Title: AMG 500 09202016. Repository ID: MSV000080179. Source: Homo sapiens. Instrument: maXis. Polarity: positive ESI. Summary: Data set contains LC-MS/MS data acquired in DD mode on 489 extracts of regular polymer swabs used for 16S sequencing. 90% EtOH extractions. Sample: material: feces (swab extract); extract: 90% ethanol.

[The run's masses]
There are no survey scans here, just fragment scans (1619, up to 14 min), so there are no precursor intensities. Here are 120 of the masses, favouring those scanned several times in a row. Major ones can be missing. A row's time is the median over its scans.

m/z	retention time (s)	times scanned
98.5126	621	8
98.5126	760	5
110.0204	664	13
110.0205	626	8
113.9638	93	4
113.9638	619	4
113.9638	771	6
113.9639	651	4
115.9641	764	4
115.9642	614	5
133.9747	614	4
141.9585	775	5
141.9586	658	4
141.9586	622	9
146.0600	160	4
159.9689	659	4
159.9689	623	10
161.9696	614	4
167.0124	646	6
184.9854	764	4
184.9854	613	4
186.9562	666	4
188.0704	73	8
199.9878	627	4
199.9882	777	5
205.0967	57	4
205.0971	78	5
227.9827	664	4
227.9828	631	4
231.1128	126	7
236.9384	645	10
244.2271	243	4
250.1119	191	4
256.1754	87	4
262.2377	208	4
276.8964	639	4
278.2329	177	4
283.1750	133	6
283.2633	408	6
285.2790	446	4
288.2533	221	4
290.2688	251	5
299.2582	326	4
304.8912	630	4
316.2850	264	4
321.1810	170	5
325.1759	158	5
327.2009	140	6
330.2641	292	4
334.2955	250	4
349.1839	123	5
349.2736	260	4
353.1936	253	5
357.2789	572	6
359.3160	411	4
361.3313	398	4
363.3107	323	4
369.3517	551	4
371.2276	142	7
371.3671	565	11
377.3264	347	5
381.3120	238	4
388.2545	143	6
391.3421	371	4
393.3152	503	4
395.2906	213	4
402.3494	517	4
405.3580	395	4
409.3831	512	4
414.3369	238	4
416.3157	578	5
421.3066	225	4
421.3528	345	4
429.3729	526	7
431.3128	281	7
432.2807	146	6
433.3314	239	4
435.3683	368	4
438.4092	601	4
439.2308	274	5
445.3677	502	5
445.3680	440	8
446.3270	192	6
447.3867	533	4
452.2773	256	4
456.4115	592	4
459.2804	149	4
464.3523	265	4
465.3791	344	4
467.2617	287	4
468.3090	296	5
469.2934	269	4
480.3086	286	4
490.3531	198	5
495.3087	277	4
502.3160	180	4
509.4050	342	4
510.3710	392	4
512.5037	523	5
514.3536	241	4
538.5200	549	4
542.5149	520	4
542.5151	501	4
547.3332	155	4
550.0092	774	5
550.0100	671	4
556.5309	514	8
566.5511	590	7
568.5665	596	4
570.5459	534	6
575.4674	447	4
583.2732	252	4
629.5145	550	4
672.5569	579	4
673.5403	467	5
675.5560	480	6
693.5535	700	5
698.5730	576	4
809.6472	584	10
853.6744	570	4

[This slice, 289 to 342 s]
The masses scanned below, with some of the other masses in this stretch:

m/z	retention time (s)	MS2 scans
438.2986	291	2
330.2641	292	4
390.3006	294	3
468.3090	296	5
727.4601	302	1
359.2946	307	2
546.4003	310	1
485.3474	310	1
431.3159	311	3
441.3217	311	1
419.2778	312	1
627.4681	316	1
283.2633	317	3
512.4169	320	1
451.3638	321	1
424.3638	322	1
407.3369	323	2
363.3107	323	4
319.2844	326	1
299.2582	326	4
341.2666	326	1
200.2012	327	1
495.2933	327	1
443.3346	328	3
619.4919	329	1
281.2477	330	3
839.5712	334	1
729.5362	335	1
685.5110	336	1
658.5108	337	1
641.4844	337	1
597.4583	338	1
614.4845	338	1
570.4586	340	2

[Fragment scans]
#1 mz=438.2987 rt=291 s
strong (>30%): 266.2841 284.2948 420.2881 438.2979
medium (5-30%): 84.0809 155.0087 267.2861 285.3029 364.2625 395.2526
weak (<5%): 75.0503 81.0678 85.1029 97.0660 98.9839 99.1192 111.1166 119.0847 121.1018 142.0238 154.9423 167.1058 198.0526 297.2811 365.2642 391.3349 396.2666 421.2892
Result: Tentative: LPE O-16:1 (C21H44NO6P, [M+H]+). Compound class: ether lysophosphatidylethanolamine.
Annotated peaks: 84.0809: C5H10N+ | 98.9839: H4O4P+ | 111.1166: C8H15+ | 198.0526: C5H13NO5P+ | 266.2841: C18H36N+ | 284.2948: C18H38NO+ | 420.2881: C21H43NO5P+ (H2O lost) | 438.2979: C21H45NO6P+ (precursor)

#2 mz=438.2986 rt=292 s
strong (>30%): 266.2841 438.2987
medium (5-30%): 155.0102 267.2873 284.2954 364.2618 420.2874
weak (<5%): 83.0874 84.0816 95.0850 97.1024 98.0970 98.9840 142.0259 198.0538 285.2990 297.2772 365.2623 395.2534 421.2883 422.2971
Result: [M+H]+ of LPE O-16:1, C21H44NO6P; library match, given at the level the spectrum supports. (ether lysophosphatidylethanolamine).
Annotated peaks: 84.0816: C5H10N+ | 95.0850: C7H11+ | 98.0970: C6H12N+ | 98.9840: H4O4P+ | 142.0259: C2H9NO4P+ | 155.0102: C3H8O5P+ | 266.2841: C18H36N+ | 284.2954: C18H38NO+ | 364.2618: C18H39NO4P+ (C3H6O2 lost) | 420.2874: C21H43NO5P+ (H2O lost) | 438.2987: C21H45NO6P+ (precursor)

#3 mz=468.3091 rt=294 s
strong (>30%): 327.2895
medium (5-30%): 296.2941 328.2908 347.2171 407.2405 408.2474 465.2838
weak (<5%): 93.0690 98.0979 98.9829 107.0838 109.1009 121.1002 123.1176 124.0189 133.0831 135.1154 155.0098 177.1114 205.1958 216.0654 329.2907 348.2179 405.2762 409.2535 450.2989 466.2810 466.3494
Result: [M+H]+ of LPE 17:0, C22H46NO7P (rule-based lipid annotation).
Annotated peaks: 296.2941: C19H38NO+ | 327.2895: C20H39O3+ | 450.2989: C22H45NO6P+ (H2O lost)

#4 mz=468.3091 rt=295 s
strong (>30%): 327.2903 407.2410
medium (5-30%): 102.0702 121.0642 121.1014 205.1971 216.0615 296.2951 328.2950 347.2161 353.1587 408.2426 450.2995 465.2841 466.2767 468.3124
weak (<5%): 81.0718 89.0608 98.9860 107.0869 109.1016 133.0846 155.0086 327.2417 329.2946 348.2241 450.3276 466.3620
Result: Level 3: LPE 17:0 | C22H46NO7P | [M+H]+.
Annotated peaks: 121.0642: C8H9O+ | 121.1014: C9H13+ | 296.2951: C19H38NO+ | 327.2903: C20H39O3+ | 468.3124: C22H47NO7P+ (precursor)

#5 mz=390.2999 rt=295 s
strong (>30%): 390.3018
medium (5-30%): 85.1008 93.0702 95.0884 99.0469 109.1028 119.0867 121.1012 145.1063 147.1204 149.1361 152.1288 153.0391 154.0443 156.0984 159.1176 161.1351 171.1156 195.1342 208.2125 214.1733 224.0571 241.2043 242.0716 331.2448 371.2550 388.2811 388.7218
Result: Ion formula probably C24H40NO3+.

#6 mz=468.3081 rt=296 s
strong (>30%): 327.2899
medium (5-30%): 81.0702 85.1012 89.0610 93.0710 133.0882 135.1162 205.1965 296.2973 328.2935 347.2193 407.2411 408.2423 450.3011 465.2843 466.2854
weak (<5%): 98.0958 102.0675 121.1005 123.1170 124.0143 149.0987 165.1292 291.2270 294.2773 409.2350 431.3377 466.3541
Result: Lipid: LPE 17:0 (C22H46NO7P, [M+H]+).
Annotated peaks: 81.0702: C6H9+ | 85.1012: C6H13+ | 135.1162: C10H15+ | 327.2899: C20H39O3+

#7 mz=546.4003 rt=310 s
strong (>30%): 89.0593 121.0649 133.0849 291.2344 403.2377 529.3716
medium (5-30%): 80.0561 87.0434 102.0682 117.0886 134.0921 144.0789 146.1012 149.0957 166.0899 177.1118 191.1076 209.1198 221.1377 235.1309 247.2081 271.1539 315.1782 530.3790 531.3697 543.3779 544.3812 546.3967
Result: C29H56NO8+; most likely C29H52O8 as [M+NH4]+. No structure assigned. (p = 0.78). Class: Phenol ethers.
Annotated peaks: 87.0434: C4H7O2+ | 121.0649: C8H9O+ | 149.0957: C10H13O+ | 191.1076: C12H15O2+ | 209.1198: C15H15N+• | 271.1539: C14H23O5+ | 529.3716: C29H53O8+ (NH3 lost) | 546.3967: C29H56NO8+ (precursor)
Chance of each structure for C29H52O8 [M+NH4]+: 0.43 CCCCCCCCCc1ccc(OCCOCCOCCOCCOCCOCCOCCO)cc1 | 0.06 CC(C)CCCCCCc1ccc(OCCOCCOCCOCCOCCOCCOCCO)cc1 | 0.51 other

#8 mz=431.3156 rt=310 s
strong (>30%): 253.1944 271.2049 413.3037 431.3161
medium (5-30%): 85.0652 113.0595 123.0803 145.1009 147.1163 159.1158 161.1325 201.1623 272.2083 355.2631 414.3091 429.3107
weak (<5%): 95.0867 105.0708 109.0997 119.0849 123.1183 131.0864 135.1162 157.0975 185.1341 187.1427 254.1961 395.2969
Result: The ion is C27H43O4+. (p = 1.00). Class: Steroids and steroid derivatives.
Annotated peaks: 85.0652: C5H9O+ | 113.0595: C6H9O2+ | 119.0849: C9H11+ | 123.0803: C8H11O+ | 145.1009: C11H13+ | 147.1163: C11H15+ | 161.1325: C12H17+ | 253.1944: C19H25+ | 271.2049: C19H27O+ | 355.2631: C24H35O2+ (C3H8O2 lost) | 413.3037: C27H41O3+ (H2O lost)

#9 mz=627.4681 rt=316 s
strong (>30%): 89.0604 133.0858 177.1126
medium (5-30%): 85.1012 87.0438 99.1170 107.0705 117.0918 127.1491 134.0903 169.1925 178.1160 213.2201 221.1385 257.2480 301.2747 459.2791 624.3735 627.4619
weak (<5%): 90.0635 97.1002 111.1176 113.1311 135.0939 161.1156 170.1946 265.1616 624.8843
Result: [M+H]+ of C32H66O11; a weak lead is CCCCCCCCCCCCOCCOCCOCCOCCOCCOCCOCCOCCOCCOCCO or something close to it. (p = 0.52). Class: Organooxygen compounds.
Annotated peaks: 85.1012: C6H13+ | 87.0438: C4H7O2+ | 89.0604: C4H9O2+ | 97.1002: C7H13+ | 99.1170: C7H15+ | 107.0705: C4H11O3+ | 111.1176: C8H15+ | 117.0918: C6H13O2+ | 133.0858: C6H13O3+ | 177.1126: C8H17O4+ | 221.1385: C10H21O5+ | 257.2480: C16H33O2+ | 301.2747: C18H37O3+ | 459.2791: C20H43O11+ | 627.4619: C32H67O11+ (precursor)
Chance of each structure for C32H66O11 [M+H]+: 0.28 CCCCCCCCCCCCOCCOCCOCCOCCOCCOCCOCCOCCOCCOCCO | 0.72 other

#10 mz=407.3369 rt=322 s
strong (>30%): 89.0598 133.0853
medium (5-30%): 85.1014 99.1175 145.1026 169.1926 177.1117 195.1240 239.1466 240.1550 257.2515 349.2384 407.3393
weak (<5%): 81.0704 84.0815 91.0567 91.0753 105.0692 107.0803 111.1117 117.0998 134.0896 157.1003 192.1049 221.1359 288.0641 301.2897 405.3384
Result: Likely Laureth-5, CCCCCCCCCCCCOCCOCCOCCOCCOCCO or a close isomer (C22H46O6, [M+H]+). (p = 0.70). Class: Organooxygen compounds.
Annotated peaks: 85.1014: C6H13+ | 91.0753: C4H11O2+ | 99.1175: C7H15+ | 105.0692: C8H9+ | 407.3393: C22H47O6+ (precursor)

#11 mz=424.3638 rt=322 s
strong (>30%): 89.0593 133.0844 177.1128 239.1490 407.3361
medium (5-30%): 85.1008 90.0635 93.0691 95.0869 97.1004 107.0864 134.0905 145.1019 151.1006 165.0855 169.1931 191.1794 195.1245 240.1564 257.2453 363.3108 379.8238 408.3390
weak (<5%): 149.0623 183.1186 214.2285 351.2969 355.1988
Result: Comes out with scan 10, and the two masses fit one molecule, C22H46O6, as [M+H]+ there and [M+NH4]+ here. Likely Laureth-5, CCCCCCCCCCCCOCCOCCOCCOCCOCCO or a close isomer (C22H46O6, [M+NH4]+). (p = 0.76). Class: Organooxygen compounds.
Annotated peaks: 85.1008: C6H13+ | 93.0691: C7H9+ | 97.1004: C7H13+ | 107.0864: C8H11+ | 145.1019: C11H13+ | 191.1794: C14H23+ | 239.1490: C10H23O6+ | 363.3108: C20H43O5+ (C2H7NO lost) | 407.3361: C22H47O6+ (NH3 lost)

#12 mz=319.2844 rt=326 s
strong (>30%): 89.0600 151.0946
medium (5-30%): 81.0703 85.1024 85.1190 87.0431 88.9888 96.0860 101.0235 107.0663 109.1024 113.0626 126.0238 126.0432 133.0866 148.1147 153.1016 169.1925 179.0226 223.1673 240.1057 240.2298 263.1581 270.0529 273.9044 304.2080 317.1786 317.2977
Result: [M+H]+ of C18H38O4; a weak lead is Triethylene Glycol Monododecyl Ether, CCCCCCCCCCCCOCCOCCOCCO or something close to it.

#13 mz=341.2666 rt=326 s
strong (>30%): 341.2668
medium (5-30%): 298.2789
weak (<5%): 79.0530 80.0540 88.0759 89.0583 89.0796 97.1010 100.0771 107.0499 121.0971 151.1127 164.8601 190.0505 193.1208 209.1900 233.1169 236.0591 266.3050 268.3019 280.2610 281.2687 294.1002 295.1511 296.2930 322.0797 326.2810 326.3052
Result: Appears at about the same time as scan 12, and the two masses fit one molecule, C18H38O4, as [M+H]+ there and [M+Na]+ here. That would make the ion C18H38NaO4+.

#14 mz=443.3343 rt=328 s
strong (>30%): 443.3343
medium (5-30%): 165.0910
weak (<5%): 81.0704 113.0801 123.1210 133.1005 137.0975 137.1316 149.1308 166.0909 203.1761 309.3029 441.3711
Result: C23H48NaO6+; most likely C23H48O6 as [M+Na]+. No structure assigned. Another ion of the same compound would help confirm this. (p = 0.75).
Annotated peaks: 133.1005: C10H13+ | 137.1316: C10H17+ | 165.0910: C10H13O2+ | 443.3343: C23H48NaO6+ (precursor)

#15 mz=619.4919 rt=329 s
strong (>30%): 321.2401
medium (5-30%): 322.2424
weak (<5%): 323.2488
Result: Ion formula probably C36H68NaO6+. (p = 0.82).
Annotated peaks: 321.2401: C18H34NaO3+

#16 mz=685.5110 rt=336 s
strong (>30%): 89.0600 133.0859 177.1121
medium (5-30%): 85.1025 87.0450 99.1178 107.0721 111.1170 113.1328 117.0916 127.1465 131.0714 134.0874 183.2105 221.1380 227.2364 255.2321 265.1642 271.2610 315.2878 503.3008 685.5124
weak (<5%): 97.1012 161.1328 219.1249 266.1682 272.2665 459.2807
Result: [M+H]+ of C35H72O12; a weak lead is CCCCCCCCCCCCCOCCOCCOCCOCCOCCOCCOCCOCCOCCOCCOCCO or something close to it. (p = 0.51). Class: Organooxygen compounds.
Annotated peaks: 87.0450: C4H7O2+ | 89.0600: C4H9O2+ | 97.1012: C7H13+ | 99.1178: C7H15+ | 111.1170: C8H15+ | 113.1328: C8H17+ | 117.0916: C6H13O2+ | 133.0859: C6H13O3+ | 177.1121: C8H17O4+ | 183.2105: C13H27+ | 221.1380: C10H21O5+ | 227.2364: C15H31O+ | 255.2321: C16H31O2+ | 265.1642: C12H25O6+ | 685.5124: C35H73O12+ (precursor)
Chance of each structure for C35H72O12 [M+H]+: 0.37 CCCCCCCCCCCCCOCCOCCOCCOCCOCCOCCOCCOCCOCCOCCOCCO | 0.04 CC(C)CCCCCCCCCCOCCOCCOCCOCCOCCOCCOCCOCCOCCOCCOCCO | 0.59 other

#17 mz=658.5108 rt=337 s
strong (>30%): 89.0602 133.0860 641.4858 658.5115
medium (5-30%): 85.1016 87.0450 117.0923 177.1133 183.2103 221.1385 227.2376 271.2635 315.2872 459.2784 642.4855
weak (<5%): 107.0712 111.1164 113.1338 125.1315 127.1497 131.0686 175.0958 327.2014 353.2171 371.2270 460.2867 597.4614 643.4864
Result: [M+NH4]+ of C33H68O11; a weak lead is C13-Alcohol-10-ethoxylate, CCCCCCCCCCCCCOCCOCCOCCOCCOCCOCCOCCOCCOCCOCCO or something close to it. (p = 0.52). Class: Organooxygen compounds.
Annotated peaks: 85.1016: C6H13+ | 87.0450: C4H7O2+ | 89.0602: C4H9O2+ | 107.0712: C4H11O3+ | 111.1164: C8H15+ | 125.1315: C9H17+ | 133.0860: C6H13O3+ | 175.0958: C8H15O4+ | 183.2103: C13H27+ | 221.1385: C10H21O5+ | 227.2376: C15H31O+ | 271.2635: C17H35O2+ | 327.2014: C14H31O8+ | 353.2171: C16H33O8+ | 371.2270: C16H35O9+ | 459.2784: C20H43O11+ | 658.5115: C33H72NO11+ (precursor)
Chance of each structure for C33H68O11 [M+NH4]+: 0.40 C13-Alcohol-10-ethoxylate, CCCCCCCCCCCCCOCCOCCOCCOCCOCCOCCOCCOCCOCCOCCO | 0.07 CC(C)CCCCCCCCCCOCCOCCOCCOCCOCCOCCOCCOCCOCCOCCO | 0.53 other

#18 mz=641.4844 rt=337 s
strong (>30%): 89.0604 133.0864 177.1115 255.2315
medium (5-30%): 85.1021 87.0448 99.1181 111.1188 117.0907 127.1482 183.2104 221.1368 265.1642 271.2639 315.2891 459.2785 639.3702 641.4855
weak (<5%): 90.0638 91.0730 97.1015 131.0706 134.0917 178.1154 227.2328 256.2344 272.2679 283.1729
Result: Elutes with scan 17, and the two masses fit one molecule, C33H68O11, as [M+NH4]+ there and [M+H]+ here. [M+H]+ of C33H68O11; a weak lead is C13-Alcohol-10-ethoxylate, CCCCCCCCCCCCCOCCOCCOCCOCCOCCOCCOCCOCCOCCOCCO or something close to it. (p = 0.51). Class: Organooxygen compounds.
Annotated peaks: 85.1021: C6H13+ | 87.0448: C4H7O2+ | 89.0604: C4H9O2+ | 117.0907: C6H13O2+ | 127.1482: C9H19+ | 131.0706: C6H11O3+ | 133.0864: C6H13O3+ | 177.1115: C8H17O4+ | 183.2104: C13H27+ | 255.2315: C16H31O2+ | 265.1642: C12H25O6+ | 271.2639: C17H35O2+ | 315.2891: C19H39O3+ | 459.2785: C20H43O11+ | 641.4855: C33H69O11+ (precursor)
Chance of each structure for C33H68O11 [M+H]+: 0.34 C13-Alcohol-10-ethoxylate, CCCCCCCCCCCCCOCCOCCOCCOCCOCCOCCOCCOCCOCCOCCO | 0.03 CC(C)CCCCCCCCCCOCCOCCOCCOCCOCCOCCOCCOCCOCCOCCO | 0.63 other

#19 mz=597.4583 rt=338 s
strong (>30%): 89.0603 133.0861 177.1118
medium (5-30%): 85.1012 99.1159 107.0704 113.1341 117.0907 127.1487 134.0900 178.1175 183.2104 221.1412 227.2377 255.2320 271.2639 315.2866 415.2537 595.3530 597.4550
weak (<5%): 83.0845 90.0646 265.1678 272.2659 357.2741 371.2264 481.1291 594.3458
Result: C31H65O10+; most likely C31H64O10 as [M+H]+. No structure assigned. (p = 0.97). Class: Organooxygen compounds.
Annotated peaks: 83.0845: C6H11+ | 85.1012: C6H13+ | 89.0603: C4H9O2+ | 99.1159: C7H15+ | 107.0704: C4H11O3+ | 117.0907: C6H13O2+ | 127.1487: C9H19+ | 133.0861: C6H13O3+ | 177.1118: C8H17O4+ | 183.2104: C13H27+ | 227.2377: C15H31O+ | 255.2320: C16H31O2+ | 271.2639: C17H35O2+ | 371.2264: C16H35O9+ | 415.2537: C18H39O10+ | 597.4550: C31H65O10+ (precursor)
Chance of each structure for C31H64O10 [M+H]+: 0.13 CCCCCCCCCCCCCOCCOCCOCCOCCOCCOCCOCCOCCOCCO | 0.04 CC(C)CCCCCCCCCCOCCOCCOCCOCCOCCOCCOCCOCCOCCO | 0.03 CCCCCCCCCCC(C)COCCOCCOCCOCCOCCOCCOCCOCCOCCO | 0.80 other

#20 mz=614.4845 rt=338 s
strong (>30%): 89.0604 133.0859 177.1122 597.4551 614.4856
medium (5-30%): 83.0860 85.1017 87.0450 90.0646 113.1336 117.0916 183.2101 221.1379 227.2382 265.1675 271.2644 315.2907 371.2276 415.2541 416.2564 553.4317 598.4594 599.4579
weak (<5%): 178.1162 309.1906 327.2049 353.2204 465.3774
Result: Elutes with scan 19, and the two masses fit one molecule, C31H64O10, as [M+H]+ there and [M+NH4]+ here. [M+NH4]+ of C31H64O10; a weak lead is CCCCCCCCCCCCCOCCOCCOCCOCCOCCOCCOCCOCCOCCO or something close to it. (p = 0.51). Class: Organooxygen compounds.
Annotated peaks: 83.0860: C6H11+ | 85.1017: C6H13+ | 89.0604: C4H9O2+ | 117.0916: C6H13O2+ | 133.0859: C6H13O3+ | 177.1122: C8H17O4+ | 183.2101: C13H27+ | 221.1379: C10H21O5+ | 265.1675: C15H23NO3+• | 309.1906: C14H29O7+ | 371.2276: C16H35O9+ | 415.2541: C18H39O10+ | 465.3774: C25H53O7+ | 553.4317: C29H61O9+ (C2H7NO lost) | 597.4551: C31H65O10+ (NH3 lost) | 614.4856: C31H68NO10+ (precursor)
Chance of each structure for C31H64O10 [M+NH4]+: 0.37 CCCCCCCCCCCCCOCCOCCOCCOCCOCCOCCOCCOCCOCCO | 0.06 CC(C)CCCCCCCCCCOCCOCCOCCOCCOCCOCCOCCOCCOCCO | 0.04 CCCCCCCCCCC(C)COCCOCCOCCOCCOCCOCCOCCOCCOCCO | 0.53 other

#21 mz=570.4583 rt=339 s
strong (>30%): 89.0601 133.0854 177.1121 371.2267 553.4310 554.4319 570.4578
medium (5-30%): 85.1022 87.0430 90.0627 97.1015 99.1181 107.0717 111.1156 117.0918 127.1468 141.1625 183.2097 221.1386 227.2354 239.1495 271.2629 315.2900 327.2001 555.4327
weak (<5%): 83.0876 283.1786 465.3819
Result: C29H64NO9+; most likely C29H60O9 as [M+NH4]+. No structure assigned. (p = 0.95). Class: Organooxygen compounds.
Annotated peaks: 89.0601: C4H9O2+ | 97.1015: C7H13+ | 117.0918: C6H13O2+ | 133.0854: C6H13O3+ | 177.1121: C8H17O4+ | 183.2097: C13H27+ | 221.1386: C10H21O5+ | 239.1495: C10H23O6+ | 271.2629: C17H35O2+ | 327.2001: C14H31O8+ | 371.2267: C16H35O9+ | 553.4310: C29H61O9+ (NH3 lost) | 570.4578: C29H64NO9+ (precursor)
Chance of each structure for C29H60O9 [M+NH4]+: 0.33 CCCCCCCCCCCCCOCCOCCOCCOCCOCCOCCOCCOCCO | 0.07 CC(C)CCCCCCCCCCOCCOCCOCCOCCOCCOCCOCCOCCO | 0.60 other

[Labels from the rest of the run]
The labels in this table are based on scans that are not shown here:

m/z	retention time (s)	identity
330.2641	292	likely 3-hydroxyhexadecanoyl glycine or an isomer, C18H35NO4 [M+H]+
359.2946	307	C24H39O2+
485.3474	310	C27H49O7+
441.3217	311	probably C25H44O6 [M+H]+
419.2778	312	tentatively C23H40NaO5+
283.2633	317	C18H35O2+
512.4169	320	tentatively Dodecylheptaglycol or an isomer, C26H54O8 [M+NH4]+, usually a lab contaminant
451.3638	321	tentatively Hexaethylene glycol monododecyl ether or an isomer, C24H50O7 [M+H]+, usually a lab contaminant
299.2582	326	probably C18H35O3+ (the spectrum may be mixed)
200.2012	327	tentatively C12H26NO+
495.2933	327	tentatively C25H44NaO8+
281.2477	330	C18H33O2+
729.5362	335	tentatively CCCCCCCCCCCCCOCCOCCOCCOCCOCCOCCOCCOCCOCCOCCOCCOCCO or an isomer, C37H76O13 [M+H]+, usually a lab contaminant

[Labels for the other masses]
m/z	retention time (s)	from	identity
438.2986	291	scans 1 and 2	putatively LPE O-16:1, C21H44NO6P [M+H]+
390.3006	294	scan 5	tentatively C24H40NO3+
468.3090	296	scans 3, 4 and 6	LPE 17:0, C22H46NO7P [M+H]+
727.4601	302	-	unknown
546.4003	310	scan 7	probably C29H52O8 [M+NH4]+
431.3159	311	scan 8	C27H43O4+
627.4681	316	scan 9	tentatively CCCCCCCCCCCCOCCOCCOCCOCCOCCOCCOCCOCCOCCOCCO or an isomer, C32H66O11 [M+H]+, usually a lab contaminant
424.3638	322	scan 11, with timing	probably [M+NH4]+ of the molecule that gives 407.3369 (likely Laureth-5 or an isomer), usually a lab contaminant
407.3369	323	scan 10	likely Laureth-5 or an isomer, C22H46O6 [M+H]+, usually a lab contaminant
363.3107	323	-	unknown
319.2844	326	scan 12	tentatively Triethylene Glycol Monododecyl Ether or an isomer, C18H38O4 [M+H]+, usually a lab contaminant
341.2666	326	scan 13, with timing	probably [M+Na]+ of the molecule that gives 319.2844 (tentatively Triethylene Glycol Monododecyl Ether or an isomer), usually a lab contaminant
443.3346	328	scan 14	probably C23H48O6 [M+Na]+
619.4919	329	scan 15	tentatively C36H68NaO6+
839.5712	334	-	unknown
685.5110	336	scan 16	tentatively CCCCCCCCCCCCCOCCOCCOCCOCCOCCOCCOCCOCCOCCOCCOCCO or an isomer, C35H72O12 [M+H]+, usually a lab contaminant
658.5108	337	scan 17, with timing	probably [M+NH4]+ of the molecule that gives 641.4844 (tentatively C13-Alcohol-10-ethoxylate or an isomer), usually a lab contaminant
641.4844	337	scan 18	tentatively C13-Alcohol-10-ethoxylate or an isomer, C33H68O11 [M+H]+, usually a lab contaminant
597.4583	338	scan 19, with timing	probably [M+H]+ of the molecule that gives 614.4845 (tentatively CCCCCCCCCCCCCOCCOCCOCCOCCOCCOCCOCCOCCOCCO or an isomer), usually a lab contaminant
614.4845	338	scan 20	tentatively CCCCCCCCCCCCCOCCOCCOCCOCCOCCOCCOCCOCCOCCO or an isomer, C31H64O10 [M+NH4]+, usually a lab contaminant
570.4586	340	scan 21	probably C29H60O9 [M+NH4]+, in a PEG-type series, so probably a contaminant

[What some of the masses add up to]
- At 323 s, 2 masses probably come from one molecule, likely Laureth-5 or an isomer (C22H46O6), usually a lab contaminant: 407.3369 [M+H]+ and 424.3638 [M+NH4]+.
- At 326 s, 2 masses probably come from one molecule, tentatively Triethylene Glycol Monododecyl Ether or an isomer (C18H38O4), usually a lab contaminant: 319.2844 [M+H]+ and 341.2666 [M+Na]+.
- At 337 s, 2 masses probably come from one molecule, tentatively C13-Alcohol-10-ethoxylate or an isomer (C33H68O11), usually a lab contaminant: 641.4844 [M+H]+ and 658.5108 [M+NH4]+.
- At 338 s, 2 masses probably come from one molecule, tentatively CCCCCCCCCCCCCOCCOCCOCCOCCOCCOCCOCCOCCOCCO or an isomer (C31H64O10), usually a lab contaminant: 614.4845 [M+NH4]+ and 597.4583 [M+H]+.